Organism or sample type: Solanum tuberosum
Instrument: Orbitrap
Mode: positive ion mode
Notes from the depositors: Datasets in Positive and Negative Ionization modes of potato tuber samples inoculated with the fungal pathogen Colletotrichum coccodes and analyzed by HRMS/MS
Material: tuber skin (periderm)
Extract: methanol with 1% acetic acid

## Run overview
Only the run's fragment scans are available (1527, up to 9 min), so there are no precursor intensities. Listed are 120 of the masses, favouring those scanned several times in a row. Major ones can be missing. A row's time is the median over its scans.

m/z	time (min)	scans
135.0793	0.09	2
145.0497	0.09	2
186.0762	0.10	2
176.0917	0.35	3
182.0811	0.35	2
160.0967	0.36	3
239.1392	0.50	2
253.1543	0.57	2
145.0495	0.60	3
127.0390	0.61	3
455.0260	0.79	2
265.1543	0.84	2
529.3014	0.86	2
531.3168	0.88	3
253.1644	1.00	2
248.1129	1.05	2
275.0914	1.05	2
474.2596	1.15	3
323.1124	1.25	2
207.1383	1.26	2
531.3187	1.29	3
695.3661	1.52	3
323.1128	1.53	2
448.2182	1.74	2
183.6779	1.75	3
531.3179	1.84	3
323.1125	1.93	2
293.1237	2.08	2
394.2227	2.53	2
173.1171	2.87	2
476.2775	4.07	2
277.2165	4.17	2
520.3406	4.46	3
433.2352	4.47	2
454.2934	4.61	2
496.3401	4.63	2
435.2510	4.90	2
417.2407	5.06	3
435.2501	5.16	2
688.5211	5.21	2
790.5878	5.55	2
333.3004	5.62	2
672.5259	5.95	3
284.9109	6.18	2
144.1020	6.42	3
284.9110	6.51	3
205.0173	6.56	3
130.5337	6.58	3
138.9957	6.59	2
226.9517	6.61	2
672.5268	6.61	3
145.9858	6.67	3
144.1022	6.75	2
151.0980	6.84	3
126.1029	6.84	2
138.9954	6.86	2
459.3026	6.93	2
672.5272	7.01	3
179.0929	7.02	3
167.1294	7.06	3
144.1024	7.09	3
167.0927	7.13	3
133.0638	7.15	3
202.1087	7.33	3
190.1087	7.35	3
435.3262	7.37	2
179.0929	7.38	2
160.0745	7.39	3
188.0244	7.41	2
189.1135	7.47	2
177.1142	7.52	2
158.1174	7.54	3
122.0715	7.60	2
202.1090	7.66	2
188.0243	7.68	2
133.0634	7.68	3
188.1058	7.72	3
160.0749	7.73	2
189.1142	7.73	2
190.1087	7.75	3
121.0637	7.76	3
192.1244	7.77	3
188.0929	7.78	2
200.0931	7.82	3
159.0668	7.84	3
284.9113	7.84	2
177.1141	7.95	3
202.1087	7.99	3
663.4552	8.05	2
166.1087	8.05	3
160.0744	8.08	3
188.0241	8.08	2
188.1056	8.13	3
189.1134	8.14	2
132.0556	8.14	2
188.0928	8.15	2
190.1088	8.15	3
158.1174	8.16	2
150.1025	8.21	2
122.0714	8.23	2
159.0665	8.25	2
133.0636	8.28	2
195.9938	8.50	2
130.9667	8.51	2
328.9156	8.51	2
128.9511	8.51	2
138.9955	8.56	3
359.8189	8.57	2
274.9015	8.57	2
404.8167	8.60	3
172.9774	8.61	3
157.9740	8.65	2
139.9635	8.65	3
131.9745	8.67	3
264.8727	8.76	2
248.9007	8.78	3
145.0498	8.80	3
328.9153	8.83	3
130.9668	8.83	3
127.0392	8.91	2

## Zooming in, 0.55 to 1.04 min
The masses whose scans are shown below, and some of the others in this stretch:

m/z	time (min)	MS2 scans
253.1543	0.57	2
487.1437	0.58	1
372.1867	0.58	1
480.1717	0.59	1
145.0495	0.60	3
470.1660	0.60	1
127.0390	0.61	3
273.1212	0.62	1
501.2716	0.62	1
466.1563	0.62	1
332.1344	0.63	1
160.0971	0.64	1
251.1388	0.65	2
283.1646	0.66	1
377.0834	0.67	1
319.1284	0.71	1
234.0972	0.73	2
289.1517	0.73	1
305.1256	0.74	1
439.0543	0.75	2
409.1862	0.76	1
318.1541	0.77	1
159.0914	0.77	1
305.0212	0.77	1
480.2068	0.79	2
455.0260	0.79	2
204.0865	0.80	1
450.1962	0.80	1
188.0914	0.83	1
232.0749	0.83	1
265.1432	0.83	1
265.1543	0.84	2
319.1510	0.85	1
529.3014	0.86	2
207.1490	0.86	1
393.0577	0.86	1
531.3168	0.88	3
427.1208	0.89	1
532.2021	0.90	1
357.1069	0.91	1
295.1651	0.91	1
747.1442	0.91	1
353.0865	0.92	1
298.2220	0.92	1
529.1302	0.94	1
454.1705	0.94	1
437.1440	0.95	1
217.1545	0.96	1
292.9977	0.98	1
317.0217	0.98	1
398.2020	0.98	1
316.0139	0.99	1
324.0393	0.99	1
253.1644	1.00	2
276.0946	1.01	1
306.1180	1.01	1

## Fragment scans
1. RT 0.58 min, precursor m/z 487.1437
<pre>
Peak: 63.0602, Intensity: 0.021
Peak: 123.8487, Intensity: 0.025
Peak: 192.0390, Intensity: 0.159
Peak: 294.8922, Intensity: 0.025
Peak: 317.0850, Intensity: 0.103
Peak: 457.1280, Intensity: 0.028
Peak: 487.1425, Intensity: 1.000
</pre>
Tentative composition C19H28NaO13+. (p = 0.86).
Candidates for C19H28O13 [M+Na]+, with the chance of each:
  COc1cc(OC2OC(COC3OCC(O)(CO)C3O)C(O)C(O)C2O)cc(OC)c1O (0.16)
  COc1cc(OC2OC(COC3COC(O)(CO)C3O)C(O)C(O)C2O)cc(OC)c1O (0.09)
  COc1cc(OC2OC(COC3OCC(O)(CO)C3O)C(O)C(O)C2O)cc(O)c1OC (0.08)
  COc1cc(OC2OC(COC3OC(CO)C(O)C3O)C(O)C(O)C2O)cc(O)c1OC (0.05)
  COc1cc(OC2OC(COC3OCC(O)C(O)C3O)C(O)C(O)C2O)cc(OC)c1O (in silico) (0.03)
  none of these (0.59)
Fragment ions:
  192.0390 C8H9NaO4+•
  317.0850 C11H18NaO9+
  487.1425 C19H28NaO13+ precursor

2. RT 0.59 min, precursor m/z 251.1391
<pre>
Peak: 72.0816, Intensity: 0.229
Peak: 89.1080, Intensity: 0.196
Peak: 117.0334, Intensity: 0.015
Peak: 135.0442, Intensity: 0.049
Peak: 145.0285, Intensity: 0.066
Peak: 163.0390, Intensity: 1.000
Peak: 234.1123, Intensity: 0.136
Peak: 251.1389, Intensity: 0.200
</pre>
[M+H]+ of Caffeoyl putrescin (C13H18N2O3); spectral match. NCCCCNC(=O)C=Cc1ccc(O)c(O)c1.
Fragment ions:
  72.0816 C4H10N+ (*CCCCN)
  89.1080 C4H13N2+ (*NCCCCN)
  117.0334 C8H5O+
  135.0442 C8H7O2+ (*C=Cc1ccc(O)c(O)c1)
  163.0390 C9H7O3+ caffeoyl acylium
  234.1123 C13H16NO3+ (loss of NH3)
  251.1389 C13H19N2O3+ precursor

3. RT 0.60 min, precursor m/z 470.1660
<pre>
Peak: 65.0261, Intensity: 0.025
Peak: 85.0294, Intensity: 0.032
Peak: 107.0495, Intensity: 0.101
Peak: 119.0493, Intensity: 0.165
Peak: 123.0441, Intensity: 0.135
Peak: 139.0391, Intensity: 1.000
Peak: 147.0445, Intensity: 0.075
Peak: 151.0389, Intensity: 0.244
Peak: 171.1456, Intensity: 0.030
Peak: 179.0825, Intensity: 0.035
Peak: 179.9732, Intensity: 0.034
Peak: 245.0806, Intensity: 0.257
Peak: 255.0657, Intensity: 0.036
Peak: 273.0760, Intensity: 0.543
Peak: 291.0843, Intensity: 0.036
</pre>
C21H28NO11+; most likely C21H24O11 as [M+NH4]+. No structure assigned. (p = 0.98).
Fragment ions:
  107.0495 C7H7O+
  119.0493 C8H7O+
  123.0441 C7H7O2+
  139.0391 C7H7O3+
  147.0445 C9H7O2+
  151.0389 C8H7O3+
  245.0806 C14H13O4+
  273.0760 C15H13O5+

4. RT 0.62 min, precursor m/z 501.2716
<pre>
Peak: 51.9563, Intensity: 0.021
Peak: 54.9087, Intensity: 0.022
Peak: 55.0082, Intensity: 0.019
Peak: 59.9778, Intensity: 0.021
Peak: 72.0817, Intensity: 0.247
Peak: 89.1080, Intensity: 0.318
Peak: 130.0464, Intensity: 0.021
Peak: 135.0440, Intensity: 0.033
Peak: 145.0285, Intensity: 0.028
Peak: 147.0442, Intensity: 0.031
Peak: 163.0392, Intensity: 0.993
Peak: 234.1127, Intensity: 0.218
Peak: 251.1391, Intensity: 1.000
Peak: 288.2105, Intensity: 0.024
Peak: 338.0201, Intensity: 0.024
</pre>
Appears at about the same time as scan 2, and the two masses fit one molecule, C13H18N2O3, as [M+H]+ there and [2M+H]+ here. That would make the ion C26H37N4O6+.
Fragment ions:
  72.0817 C4H10N+
  89.1080 C4H13N2+
  163.0392 C9H7O3+
  234.1127 C13H16NO3+
  251.1391 C13H19N2O3+

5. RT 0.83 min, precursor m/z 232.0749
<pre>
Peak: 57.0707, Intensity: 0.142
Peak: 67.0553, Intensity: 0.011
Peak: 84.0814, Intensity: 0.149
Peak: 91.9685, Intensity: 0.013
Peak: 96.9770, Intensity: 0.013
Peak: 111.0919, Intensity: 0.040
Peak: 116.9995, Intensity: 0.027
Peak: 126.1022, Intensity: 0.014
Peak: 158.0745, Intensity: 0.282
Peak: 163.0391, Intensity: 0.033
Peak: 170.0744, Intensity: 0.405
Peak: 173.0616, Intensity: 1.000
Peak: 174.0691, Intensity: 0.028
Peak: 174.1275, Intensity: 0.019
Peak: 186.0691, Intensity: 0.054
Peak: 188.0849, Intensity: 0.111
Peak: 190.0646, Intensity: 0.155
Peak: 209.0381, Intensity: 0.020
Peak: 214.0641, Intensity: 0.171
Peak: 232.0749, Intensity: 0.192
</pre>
Likely 2-[(5-tert-butyl-1H-1,2,4-triazol-3-yl)sulfinyl]acetic acid, CC(C)(C)c1nc(S(=O)CC(=O)O)n[nH]1 (C8H13N3O3S, [M+H]+). (p = 0.77). Class: Thioethers.
Candidates for C8H13N3O3S [M+H]+, with the chance of each:
  2-[(5-tert-butyl-1H-1,2,4-triazol-3-yl)sulfinyl]acetic acid, CC(C)(C)c1nc(S(=O)CC(=O)O)n[nH]1 (0.77)
  none of these (0.23)
Fragment ions:
  57.0707 C4H9+ (*C(C)(C)C)
  84.0814 C5H10N+
  111.0919 C6H11N2+
  158.0745 C6H12N3S+ (loss of C2H2O3)
  170.0744 C7H12N3S+ (loss of CH2O3)
  186.0691 C7H12N3OS+ (loss of CH2O2)
  188.0849 C7H14N3OS+ (loss of CO2)
  190.0646 C6H12N3O2S+ (loss of C2H2O)
  214.0641 C8H12N3O2S+ (loss of H2O)
  232.0749 C8H14N3O3S+ precursor

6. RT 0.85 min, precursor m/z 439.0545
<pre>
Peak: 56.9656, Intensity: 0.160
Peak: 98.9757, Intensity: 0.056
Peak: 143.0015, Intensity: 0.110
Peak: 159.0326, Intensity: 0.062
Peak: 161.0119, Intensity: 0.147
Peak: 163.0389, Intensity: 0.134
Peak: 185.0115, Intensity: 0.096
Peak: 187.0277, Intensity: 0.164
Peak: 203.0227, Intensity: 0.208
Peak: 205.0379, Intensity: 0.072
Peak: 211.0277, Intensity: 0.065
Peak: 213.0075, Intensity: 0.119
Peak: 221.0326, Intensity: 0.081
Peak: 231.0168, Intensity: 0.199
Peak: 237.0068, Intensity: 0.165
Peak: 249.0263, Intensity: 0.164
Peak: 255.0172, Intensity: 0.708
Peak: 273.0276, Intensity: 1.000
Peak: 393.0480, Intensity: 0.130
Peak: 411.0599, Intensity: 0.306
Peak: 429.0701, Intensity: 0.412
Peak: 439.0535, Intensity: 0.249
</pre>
Likely metal adduct ion. (p = 0.85)

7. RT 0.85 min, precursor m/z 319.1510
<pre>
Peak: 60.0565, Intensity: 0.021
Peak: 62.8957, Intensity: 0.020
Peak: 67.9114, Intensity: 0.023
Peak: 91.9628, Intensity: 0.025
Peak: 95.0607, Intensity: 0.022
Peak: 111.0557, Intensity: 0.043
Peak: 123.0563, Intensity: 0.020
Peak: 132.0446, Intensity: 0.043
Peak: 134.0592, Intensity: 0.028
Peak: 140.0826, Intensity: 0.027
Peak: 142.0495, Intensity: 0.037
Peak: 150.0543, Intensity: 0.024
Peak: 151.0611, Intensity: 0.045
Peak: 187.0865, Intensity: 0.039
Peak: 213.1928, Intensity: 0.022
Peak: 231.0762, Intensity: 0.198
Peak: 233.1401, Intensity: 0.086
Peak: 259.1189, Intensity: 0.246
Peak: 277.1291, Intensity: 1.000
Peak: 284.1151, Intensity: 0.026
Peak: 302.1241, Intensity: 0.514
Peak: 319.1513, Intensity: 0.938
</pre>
Tentative composition C14H19N6O3+. This scan alone may not settle the call. (p = 0.75).
Fragment ions:
  111.0557 C5H7N2O+
  132.0446 C8H6NO+
  151.0611 C6H7N4O+
  231.0762 C12H11N2O3+ (loss of C2H8N4)
  233.1401 C12H17N4O+ (loss of C2H2N2O2)
  259.1189 C13H15N4O2+ (loss of CH4N2O)
  277.1291 C13H17N4O3+ (loss of CH2N2)
  302.1241 C14H16N5O3+ (loss of NH3)
  319.1513 C14H19N6O3+ precursor

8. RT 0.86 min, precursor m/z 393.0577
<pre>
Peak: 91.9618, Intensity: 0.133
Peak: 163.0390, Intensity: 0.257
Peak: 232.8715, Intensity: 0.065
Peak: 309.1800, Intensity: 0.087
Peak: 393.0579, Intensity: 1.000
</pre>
Tentative composition C16H18KO9+. This ion alone may not settle the call.

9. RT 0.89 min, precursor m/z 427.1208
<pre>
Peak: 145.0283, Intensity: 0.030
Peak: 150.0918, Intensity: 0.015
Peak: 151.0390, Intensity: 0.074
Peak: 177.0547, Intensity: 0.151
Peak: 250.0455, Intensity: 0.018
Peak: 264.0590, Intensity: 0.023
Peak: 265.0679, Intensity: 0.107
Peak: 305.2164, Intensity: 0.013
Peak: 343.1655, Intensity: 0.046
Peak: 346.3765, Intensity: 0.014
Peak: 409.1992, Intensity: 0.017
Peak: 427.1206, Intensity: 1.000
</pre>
C17H24NaO11+; most likely C17H24O11 as [M+Na]+. No structure assigned. (p = 0.81).
Fragment ions:
  145.0283 C9H5O2+
  151.0390 C8H7O3+
  177.0547 C10H9O3+
  250.0455 C10H11NaO6+•
  265.0679 C11H14NaO6+
  427.1206 C17H24NaO11+ precursor

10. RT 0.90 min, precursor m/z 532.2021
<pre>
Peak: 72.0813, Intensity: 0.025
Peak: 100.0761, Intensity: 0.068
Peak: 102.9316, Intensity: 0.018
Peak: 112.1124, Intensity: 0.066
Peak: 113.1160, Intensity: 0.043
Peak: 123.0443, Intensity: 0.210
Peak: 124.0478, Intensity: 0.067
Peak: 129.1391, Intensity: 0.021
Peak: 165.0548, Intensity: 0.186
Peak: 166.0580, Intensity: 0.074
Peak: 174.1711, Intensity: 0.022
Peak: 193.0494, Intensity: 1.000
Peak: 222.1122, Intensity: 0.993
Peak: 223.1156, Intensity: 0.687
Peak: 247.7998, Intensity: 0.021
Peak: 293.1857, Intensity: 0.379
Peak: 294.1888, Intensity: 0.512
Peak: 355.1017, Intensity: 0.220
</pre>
Composition C23H34NO13+; not identified further. (p = 0.95).
Fragment ions:
  123.0443 C7H7O2+
  165.0548 C9H9O3+
  193.0494 C10H9O4+
  222.1122 C12H16NO3+
  355.1017 C16H19O9+

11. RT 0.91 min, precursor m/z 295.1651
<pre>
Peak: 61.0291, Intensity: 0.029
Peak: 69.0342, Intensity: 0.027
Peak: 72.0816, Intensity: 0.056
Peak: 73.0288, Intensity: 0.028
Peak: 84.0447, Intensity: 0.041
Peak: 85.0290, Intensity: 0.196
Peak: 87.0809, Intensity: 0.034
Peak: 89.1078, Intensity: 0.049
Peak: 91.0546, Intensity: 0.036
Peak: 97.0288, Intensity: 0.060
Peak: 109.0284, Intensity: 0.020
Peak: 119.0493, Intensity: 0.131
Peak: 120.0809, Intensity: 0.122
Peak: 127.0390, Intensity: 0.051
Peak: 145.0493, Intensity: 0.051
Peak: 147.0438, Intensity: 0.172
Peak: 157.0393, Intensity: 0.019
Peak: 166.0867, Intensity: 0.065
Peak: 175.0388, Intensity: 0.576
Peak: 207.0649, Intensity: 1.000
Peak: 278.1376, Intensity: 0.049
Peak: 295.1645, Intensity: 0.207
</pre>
Likely Sinapoylputrescine, COc1cc(C=CC(=O)NCCCCN)cc(OC)c1O (C15H22N2O4, [M+H]+). (p = 0.73).
Candidates for C15H22N2O4 [M+H]+, with the chance of each:
  Sinapoylputrescine, COc1cc(C=CC(=O)NCCCCN)cc(OC)c1O (0.73)
  none of these (0.27)
Fragment ions:
  72.0816 C4H10N+ (*CCCCN)
  84.0447 C4H6NO+
  85.0290 C4H5O2+
  89.1078 C4H13N2+ (*NCCCCN)
  97.0288 C5H5O2+
  119.0493 C8H7O+
  120.0809 C8H10N+
  127.0390 C6H7O3+
  145.0493 C6H9O4+
  147.0438 C9H7O2+ coumaroyl acylium
  166.0867 C9H12NO2+
  207.0649 C11H11O4+ (*C(=O)C=Cc1cc(OC)c(O)c(OC)c1)
  278.1376 C15H20NO4+ (loss of NH3)
  295.1645 C15H23N2O4+ precursor

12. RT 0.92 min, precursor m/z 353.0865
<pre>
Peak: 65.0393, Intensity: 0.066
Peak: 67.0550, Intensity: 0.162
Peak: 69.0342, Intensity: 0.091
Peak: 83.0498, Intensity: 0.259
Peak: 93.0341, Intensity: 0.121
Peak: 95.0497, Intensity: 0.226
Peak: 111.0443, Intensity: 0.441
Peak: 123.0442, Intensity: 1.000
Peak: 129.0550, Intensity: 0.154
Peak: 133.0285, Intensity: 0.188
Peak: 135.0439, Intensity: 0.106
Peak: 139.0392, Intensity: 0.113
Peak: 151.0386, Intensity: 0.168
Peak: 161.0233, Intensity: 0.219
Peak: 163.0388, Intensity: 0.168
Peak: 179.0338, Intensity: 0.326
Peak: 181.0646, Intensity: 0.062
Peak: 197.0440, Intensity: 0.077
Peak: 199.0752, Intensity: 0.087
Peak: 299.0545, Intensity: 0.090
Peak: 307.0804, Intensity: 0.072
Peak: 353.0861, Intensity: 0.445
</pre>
C16H17O9+; most likely C16H16O9 as [M+H]+. No structure assigned. (p = 0.85).
Candidates for C16H16O9 [M+H]+, with the chance of each:
  Chlorogenoquinone (Not validated), O=C(C=CC1=CC(=O)C(=O)C=C1)OC1CC(O)(C(=O)O)CC(O)C1O (0.30)
  none of these (0.70)
Fragment ions:
  65.0393 C5H5+
  67.0550 C5H7+
  69.0342 C4H5O+
  83.0498 C5H7O+
  93.0341 C6H5O+
  95.0497 C6H7O+
  111.0443 C6H7O2+
  123.0442 C7H7O2+
  129.0550 C6H9O3+
  133.0285 C8H5O2+
  135.0439 C8H7O2+
  139.0392 C7H7O3+
  151.0386 C8H7O3+
  161.0233 C9H5O3+
  163.0388 C9H7O3+
  179.0338 C9H7O4+
  181.0646 C13H9O+
  197.0440 C9H9O5+
  199.0752 C13H11O2+
  299.0545 C16H11O6+ (loss of 3 H2O)
  307.0804 C15H15O7+ (loss of CH2O2)
  353.0861 C16H17O9+ precursor

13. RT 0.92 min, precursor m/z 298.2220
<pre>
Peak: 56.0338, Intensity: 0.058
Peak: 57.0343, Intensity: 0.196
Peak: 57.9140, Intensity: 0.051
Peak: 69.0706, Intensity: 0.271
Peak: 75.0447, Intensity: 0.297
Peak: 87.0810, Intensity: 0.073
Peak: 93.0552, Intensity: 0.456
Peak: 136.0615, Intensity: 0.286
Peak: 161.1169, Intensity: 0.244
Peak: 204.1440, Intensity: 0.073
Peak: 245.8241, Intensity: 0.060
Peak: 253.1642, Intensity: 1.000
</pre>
Tentative composition C13H32NO6+. (p = 0.53).
Fragment ions:
  57.0343 C3H5O+
  69.0706 C5H9+
  75.0447 C3H7O2+
  87.0810 C5H11O+
  93.0552 C3H9O3+
  161.1169 C8H17O3+
  253.1642 C11H25O6+ (loss of C2H7N)

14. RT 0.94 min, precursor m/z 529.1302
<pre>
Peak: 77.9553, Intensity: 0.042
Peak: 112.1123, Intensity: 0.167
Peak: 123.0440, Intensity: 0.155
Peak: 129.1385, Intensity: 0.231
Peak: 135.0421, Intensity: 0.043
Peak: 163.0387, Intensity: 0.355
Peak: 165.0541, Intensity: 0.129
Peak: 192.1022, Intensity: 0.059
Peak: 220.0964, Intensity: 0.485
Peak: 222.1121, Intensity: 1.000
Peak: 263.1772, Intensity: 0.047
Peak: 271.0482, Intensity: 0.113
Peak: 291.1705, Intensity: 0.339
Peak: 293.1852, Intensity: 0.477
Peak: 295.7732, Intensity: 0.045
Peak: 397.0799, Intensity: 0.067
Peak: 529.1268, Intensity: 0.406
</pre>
Tentative composition C21H30KO13+. This ion alone may not settle the call.

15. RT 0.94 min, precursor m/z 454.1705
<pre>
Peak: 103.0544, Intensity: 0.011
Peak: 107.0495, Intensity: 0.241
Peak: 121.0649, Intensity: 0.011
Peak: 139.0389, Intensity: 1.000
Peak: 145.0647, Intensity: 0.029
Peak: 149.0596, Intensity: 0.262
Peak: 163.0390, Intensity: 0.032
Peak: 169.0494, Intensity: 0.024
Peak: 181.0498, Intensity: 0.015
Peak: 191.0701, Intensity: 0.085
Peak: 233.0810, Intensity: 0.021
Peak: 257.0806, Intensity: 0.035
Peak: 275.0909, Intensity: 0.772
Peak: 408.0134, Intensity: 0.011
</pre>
[M+NH4]+ of C21H24O10; probably OCC1OC(Oc2cc(O)c3c(c2)OC(c2ccc(O)cc2)C(O)C3)C(O)C(O)C1O or a near isomer. (p = 0.90).
Candidates for C21H24O10 [M+NH4]+, with the chance of each:
  OCC1OC(Oc2cc(O)c3c(c2)OC(c2ccc(O)cc2)C(O)C3)C(O)C(O)C1O (0.25)
  O=C(Cc1ccc(O)cc1)Cc1c(O)cc(O)cc1OC1OC(CO)C(O)C(O)C1O (0.04)
  none of these (0.71)
Fragment ions:
  107.0495 C7H7O+
  139.0389 C7H7O3+
  149.0596 C9H9O2+
  191.0701 C11H11O3+
  275.0909 C15H15O5+

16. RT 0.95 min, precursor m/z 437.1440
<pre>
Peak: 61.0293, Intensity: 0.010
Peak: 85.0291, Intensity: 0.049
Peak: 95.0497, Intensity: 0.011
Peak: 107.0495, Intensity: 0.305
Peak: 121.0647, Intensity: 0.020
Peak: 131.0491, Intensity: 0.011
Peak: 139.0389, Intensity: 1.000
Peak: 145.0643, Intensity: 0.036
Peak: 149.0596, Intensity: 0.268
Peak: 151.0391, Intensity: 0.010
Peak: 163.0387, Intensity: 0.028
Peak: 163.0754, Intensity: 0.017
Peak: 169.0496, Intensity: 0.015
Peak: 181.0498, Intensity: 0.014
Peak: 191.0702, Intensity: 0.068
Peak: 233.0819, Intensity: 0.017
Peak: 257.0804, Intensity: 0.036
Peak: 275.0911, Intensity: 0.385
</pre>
Comes out with scan 15, and the two masses fit one molecule, C21H24O10, as [M+NH4]+ there and [M+H]+ here. Level 2: C21H24O10 | [M+H]+ | OCC1OC(Oc2cc(O)c3c(c2)OC(c2ccc(O)cc2)C(O)C3)C(O)C(O)C1O A positional isomer or stereoisomer could give the same spectrum.
Fragment ions:
  95.0497 C6H7O+
  107.0495 C7H7O+
  121.0647 C8H9O+
  131.0491 C9H7O+
  139.0389 C7H7O3+
  145.0643 C10H9O+
  149.0596 C9H9O2+
  151.0391 C8H7O3+
  163.0387 C9H7O3+
  163.0754 C10H11O2+
  169.0496 C8H9O4+
  181.0498 C9H9O4+
  191.0702 C11H11O3+
  233.0819 C13H13O4+
  257.0804 C15H13O4+
  275.0911 C15H15O5+

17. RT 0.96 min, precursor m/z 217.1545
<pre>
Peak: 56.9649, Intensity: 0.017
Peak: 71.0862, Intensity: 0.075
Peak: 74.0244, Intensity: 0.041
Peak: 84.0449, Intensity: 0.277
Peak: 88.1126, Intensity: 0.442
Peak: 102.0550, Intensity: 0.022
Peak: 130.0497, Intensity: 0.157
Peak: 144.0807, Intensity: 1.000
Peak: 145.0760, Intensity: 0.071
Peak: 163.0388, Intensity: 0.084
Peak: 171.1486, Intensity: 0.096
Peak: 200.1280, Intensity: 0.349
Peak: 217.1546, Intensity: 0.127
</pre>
C10H21N2O3+; most likely C10H20N2O3 as [M+H]+. No structure assigned. (p = 0.99). Class: Carboxylic acids and derivatives.
Candidates for C10H20N2O3 [M+H]+, with the chance of each:
  2-amino-5-oxo-5-(pentylamino)pentanoic acid, CCCCCNC(=O)CCC(N)C(=O)O (0.18)
  2-amino-5-(2-methylbutylamino)-5-oxopentanoic acid, CCC(C)CNC(=O)CCC(N)C(=O)O (in silico) (0.07)
  CC(C)CCNC(=O)CCC(N)C(=O)O (in silico) (0.05)
  none of these (0.70)
Fragment ions:
  71.0862 C5H11+
  74.0244 C2H4NO2+
  84.0449 C4H6NO+
  88.1126 C5H14N+
  130.0497 C5H8NO3+ (loss of C5H13N)
  171.1486 C9H19N2O+ (loss of CH2O2)
  200.1280 C10H18NO3+ (loss of NH3)
  217.1546 C10H21N2O3+ precursor

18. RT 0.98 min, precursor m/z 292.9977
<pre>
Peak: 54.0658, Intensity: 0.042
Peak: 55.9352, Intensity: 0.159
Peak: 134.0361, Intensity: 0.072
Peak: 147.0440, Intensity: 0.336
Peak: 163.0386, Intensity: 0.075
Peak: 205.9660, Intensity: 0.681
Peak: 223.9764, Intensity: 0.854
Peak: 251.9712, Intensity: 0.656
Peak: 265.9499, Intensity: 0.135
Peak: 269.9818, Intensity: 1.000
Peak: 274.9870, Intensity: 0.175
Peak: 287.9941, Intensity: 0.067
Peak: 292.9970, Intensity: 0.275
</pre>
Likely inorganic or metal-containing ion. (p = 0.80)

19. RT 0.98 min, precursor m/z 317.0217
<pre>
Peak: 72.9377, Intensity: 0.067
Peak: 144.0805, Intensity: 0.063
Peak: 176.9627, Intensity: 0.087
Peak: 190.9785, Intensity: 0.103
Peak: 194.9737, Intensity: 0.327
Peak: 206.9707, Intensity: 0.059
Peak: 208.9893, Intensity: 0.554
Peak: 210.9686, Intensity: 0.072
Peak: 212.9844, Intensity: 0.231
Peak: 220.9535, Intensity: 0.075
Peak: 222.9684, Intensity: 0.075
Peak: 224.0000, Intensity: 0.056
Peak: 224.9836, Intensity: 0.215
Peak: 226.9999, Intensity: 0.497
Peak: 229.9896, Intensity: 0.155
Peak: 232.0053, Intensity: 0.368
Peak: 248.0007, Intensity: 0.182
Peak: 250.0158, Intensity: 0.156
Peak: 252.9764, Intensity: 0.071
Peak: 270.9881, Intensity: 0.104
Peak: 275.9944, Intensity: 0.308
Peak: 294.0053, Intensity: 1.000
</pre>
Probably not a sample metabolite as such: iron adduct ion, FeC13H13N2O4+. (p = 0.85)

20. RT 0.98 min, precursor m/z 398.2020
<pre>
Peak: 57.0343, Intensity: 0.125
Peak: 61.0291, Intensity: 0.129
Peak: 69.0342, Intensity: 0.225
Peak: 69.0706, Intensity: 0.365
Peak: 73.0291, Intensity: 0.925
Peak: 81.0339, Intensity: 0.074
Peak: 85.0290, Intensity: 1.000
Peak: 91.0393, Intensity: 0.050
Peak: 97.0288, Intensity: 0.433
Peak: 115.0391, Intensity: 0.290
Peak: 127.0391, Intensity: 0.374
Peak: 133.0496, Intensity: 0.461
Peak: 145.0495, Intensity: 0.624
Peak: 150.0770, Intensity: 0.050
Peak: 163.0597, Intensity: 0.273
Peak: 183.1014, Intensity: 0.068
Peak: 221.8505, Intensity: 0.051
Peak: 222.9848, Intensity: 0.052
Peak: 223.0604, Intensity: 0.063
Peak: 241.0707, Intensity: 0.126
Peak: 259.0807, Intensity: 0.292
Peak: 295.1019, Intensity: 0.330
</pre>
Tentatively C=C(C)CCOC1OC(COC2OCC(O)C(O)C2O)C(O)C(O)C1O or a related isomer (C16H28O10, [M+NH4]+). (p = 0.52). Class: Fatty Acyls.
Fragment ions:
  57.0343 C3H5O+
  61.0291 C2H5O2+
  69.0342 C4H5O+
  69.0706 C5H9+
  73.0291 C3H5O2+
  81.0339 C5H5O+
  85.0290 C4H5O2+
  91.0393 C3H7O3+
  97.0288 C5H5O2+
  115.0391 C5H7O3+
  127.0391 C6H7O3+
  133.0496 C5H9O4+
  145.0495 C6H9O4+
  150.0770 C5H12NO4+
  163.0597 C6H11O5+
  183.1014 C10H15O3+
  295.1019 C11H19O9+

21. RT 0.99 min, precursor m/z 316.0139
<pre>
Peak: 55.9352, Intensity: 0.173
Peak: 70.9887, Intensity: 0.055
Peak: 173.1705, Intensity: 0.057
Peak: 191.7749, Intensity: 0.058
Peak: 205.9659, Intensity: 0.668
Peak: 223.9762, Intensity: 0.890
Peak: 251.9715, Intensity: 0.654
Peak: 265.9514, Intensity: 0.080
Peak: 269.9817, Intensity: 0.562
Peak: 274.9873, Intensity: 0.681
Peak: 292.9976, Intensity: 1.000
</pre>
Likely inorganic or metal-containing ion. (p = 0.80)

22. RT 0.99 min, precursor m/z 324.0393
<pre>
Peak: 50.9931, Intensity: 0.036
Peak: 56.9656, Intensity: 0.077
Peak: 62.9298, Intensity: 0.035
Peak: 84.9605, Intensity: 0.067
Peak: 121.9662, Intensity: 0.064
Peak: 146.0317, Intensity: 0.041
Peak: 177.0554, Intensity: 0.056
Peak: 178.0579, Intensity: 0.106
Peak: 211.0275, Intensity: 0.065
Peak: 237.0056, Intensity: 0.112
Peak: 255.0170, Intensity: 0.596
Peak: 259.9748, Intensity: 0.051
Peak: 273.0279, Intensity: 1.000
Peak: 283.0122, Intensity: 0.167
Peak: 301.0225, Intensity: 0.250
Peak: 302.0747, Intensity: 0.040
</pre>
Likely metal adduct ion. (p = 0.57)

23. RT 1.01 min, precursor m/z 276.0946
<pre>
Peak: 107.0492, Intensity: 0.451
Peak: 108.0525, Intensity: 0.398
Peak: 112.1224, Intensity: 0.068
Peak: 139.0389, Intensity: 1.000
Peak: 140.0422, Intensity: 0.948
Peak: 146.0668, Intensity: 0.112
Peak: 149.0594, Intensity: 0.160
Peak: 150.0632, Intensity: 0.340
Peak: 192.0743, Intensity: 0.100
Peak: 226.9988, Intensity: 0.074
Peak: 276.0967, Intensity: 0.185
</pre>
Composition C15H15O5+; not identified further. The selected precursor is its M+1 isotope peak.

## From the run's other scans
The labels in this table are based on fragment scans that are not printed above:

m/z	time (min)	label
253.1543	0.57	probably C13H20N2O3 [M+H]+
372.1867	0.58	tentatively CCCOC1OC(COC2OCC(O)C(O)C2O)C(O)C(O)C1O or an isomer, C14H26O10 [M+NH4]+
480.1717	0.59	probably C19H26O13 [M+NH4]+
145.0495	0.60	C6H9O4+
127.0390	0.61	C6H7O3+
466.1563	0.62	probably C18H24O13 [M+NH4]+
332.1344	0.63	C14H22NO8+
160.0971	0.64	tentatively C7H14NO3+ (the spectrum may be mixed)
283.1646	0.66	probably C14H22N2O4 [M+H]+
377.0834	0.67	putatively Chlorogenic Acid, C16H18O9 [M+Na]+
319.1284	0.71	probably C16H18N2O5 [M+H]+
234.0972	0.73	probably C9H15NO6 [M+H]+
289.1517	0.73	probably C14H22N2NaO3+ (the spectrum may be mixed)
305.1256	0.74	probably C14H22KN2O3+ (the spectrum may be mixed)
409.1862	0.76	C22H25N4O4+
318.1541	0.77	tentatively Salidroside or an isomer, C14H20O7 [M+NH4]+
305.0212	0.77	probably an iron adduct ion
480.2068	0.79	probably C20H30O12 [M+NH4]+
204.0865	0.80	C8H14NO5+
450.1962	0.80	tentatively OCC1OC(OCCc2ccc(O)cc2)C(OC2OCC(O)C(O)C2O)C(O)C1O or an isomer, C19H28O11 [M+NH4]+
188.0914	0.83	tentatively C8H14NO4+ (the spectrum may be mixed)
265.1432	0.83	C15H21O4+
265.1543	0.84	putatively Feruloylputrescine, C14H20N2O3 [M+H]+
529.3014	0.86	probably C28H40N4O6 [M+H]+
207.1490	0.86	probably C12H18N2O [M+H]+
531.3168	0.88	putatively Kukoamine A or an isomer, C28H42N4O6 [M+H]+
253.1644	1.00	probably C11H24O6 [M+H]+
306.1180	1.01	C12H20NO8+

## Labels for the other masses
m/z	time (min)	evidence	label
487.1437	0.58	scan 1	tentatively C19H28NaO13+
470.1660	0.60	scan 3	probably C21H24O11 [M+NH4]+
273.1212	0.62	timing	probably [M+Na]+ of the molecule that gives 251.1388 (putatively Caffeoyl putrescin)
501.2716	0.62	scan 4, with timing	probably [2M+H]+ of the molecule that gives 251.1388 (putatively Caffeoyl putrescin)
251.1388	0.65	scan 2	putatively Caffeoyl putrescin, C13H18N2O3 [M+H]+
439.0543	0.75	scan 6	probably a metal adduct ion
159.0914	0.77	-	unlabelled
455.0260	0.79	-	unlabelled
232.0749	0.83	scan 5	likely 2-[(5-tert-butyl-1H-1,2,4-triazol-3-yl)sulfinyl]acetic acid, C8H13N3O3S [M+H]+
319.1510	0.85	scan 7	tentatively C14H19N6O3+
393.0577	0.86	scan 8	tentatively C16H18KO9+
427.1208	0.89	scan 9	probably C17H24O11 [M+Na]+
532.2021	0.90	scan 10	C23H34NO13+
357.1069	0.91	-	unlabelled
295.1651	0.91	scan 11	likely Sinapoylputrescine, C15H22N2O4 [M+H]+
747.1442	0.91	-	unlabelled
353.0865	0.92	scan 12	probably C16H16O9 [M+H]+
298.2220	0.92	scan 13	tentatively C13H32NO6+
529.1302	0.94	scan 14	tentatively C21H30KO13+
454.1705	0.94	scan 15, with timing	probably [M+NH4]+ of the molecule that gives 437.1440 (C21H24O10)
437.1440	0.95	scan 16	putatively OCC1OC(Oc2cc(O)c3c(c2)OC(c2ccc(O)cc2)C(O)C3)C(O)C(O)C1O or an isomer, C21H24O10 [M+H]+
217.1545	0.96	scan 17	probably C10H20N2O3 [M+H]+
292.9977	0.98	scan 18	probably an inorganic or metal-containing ion
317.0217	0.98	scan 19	probably an iron adduct ion
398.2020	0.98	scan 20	tentatively C=C(C)CCOC1OC(COC2OCC(O)C(O)C2O)C(O)C(O)C1O or an isomer, C16H28O10 [M+NH4]+
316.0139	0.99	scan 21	probably an inorganic or metal-containing ion
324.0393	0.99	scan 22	probably a metal adduct ion
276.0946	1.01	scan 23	perhaps an isotope peak of C15H15O5+

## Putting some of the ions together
- At 0.65 min, 3 masses probably come from one molecule, putatively Caffeoyl putrescin (C13H18N2O3): 251.1388 [M+H]+, 273.1212 [M+Na]+ and 501.2716 [2M+H]+.
- At 0.95 min, 2 masses probably come from one molecule, putatively OCC1OC(Oc2cc(O)c3c(c2)OC(c2ccc(O)cc2)C(O)C3)C(O)C(O)C1O or an isomer (C21H24O10): 437.1440 [M+H]+ and 454.1705 [M+NH4]+.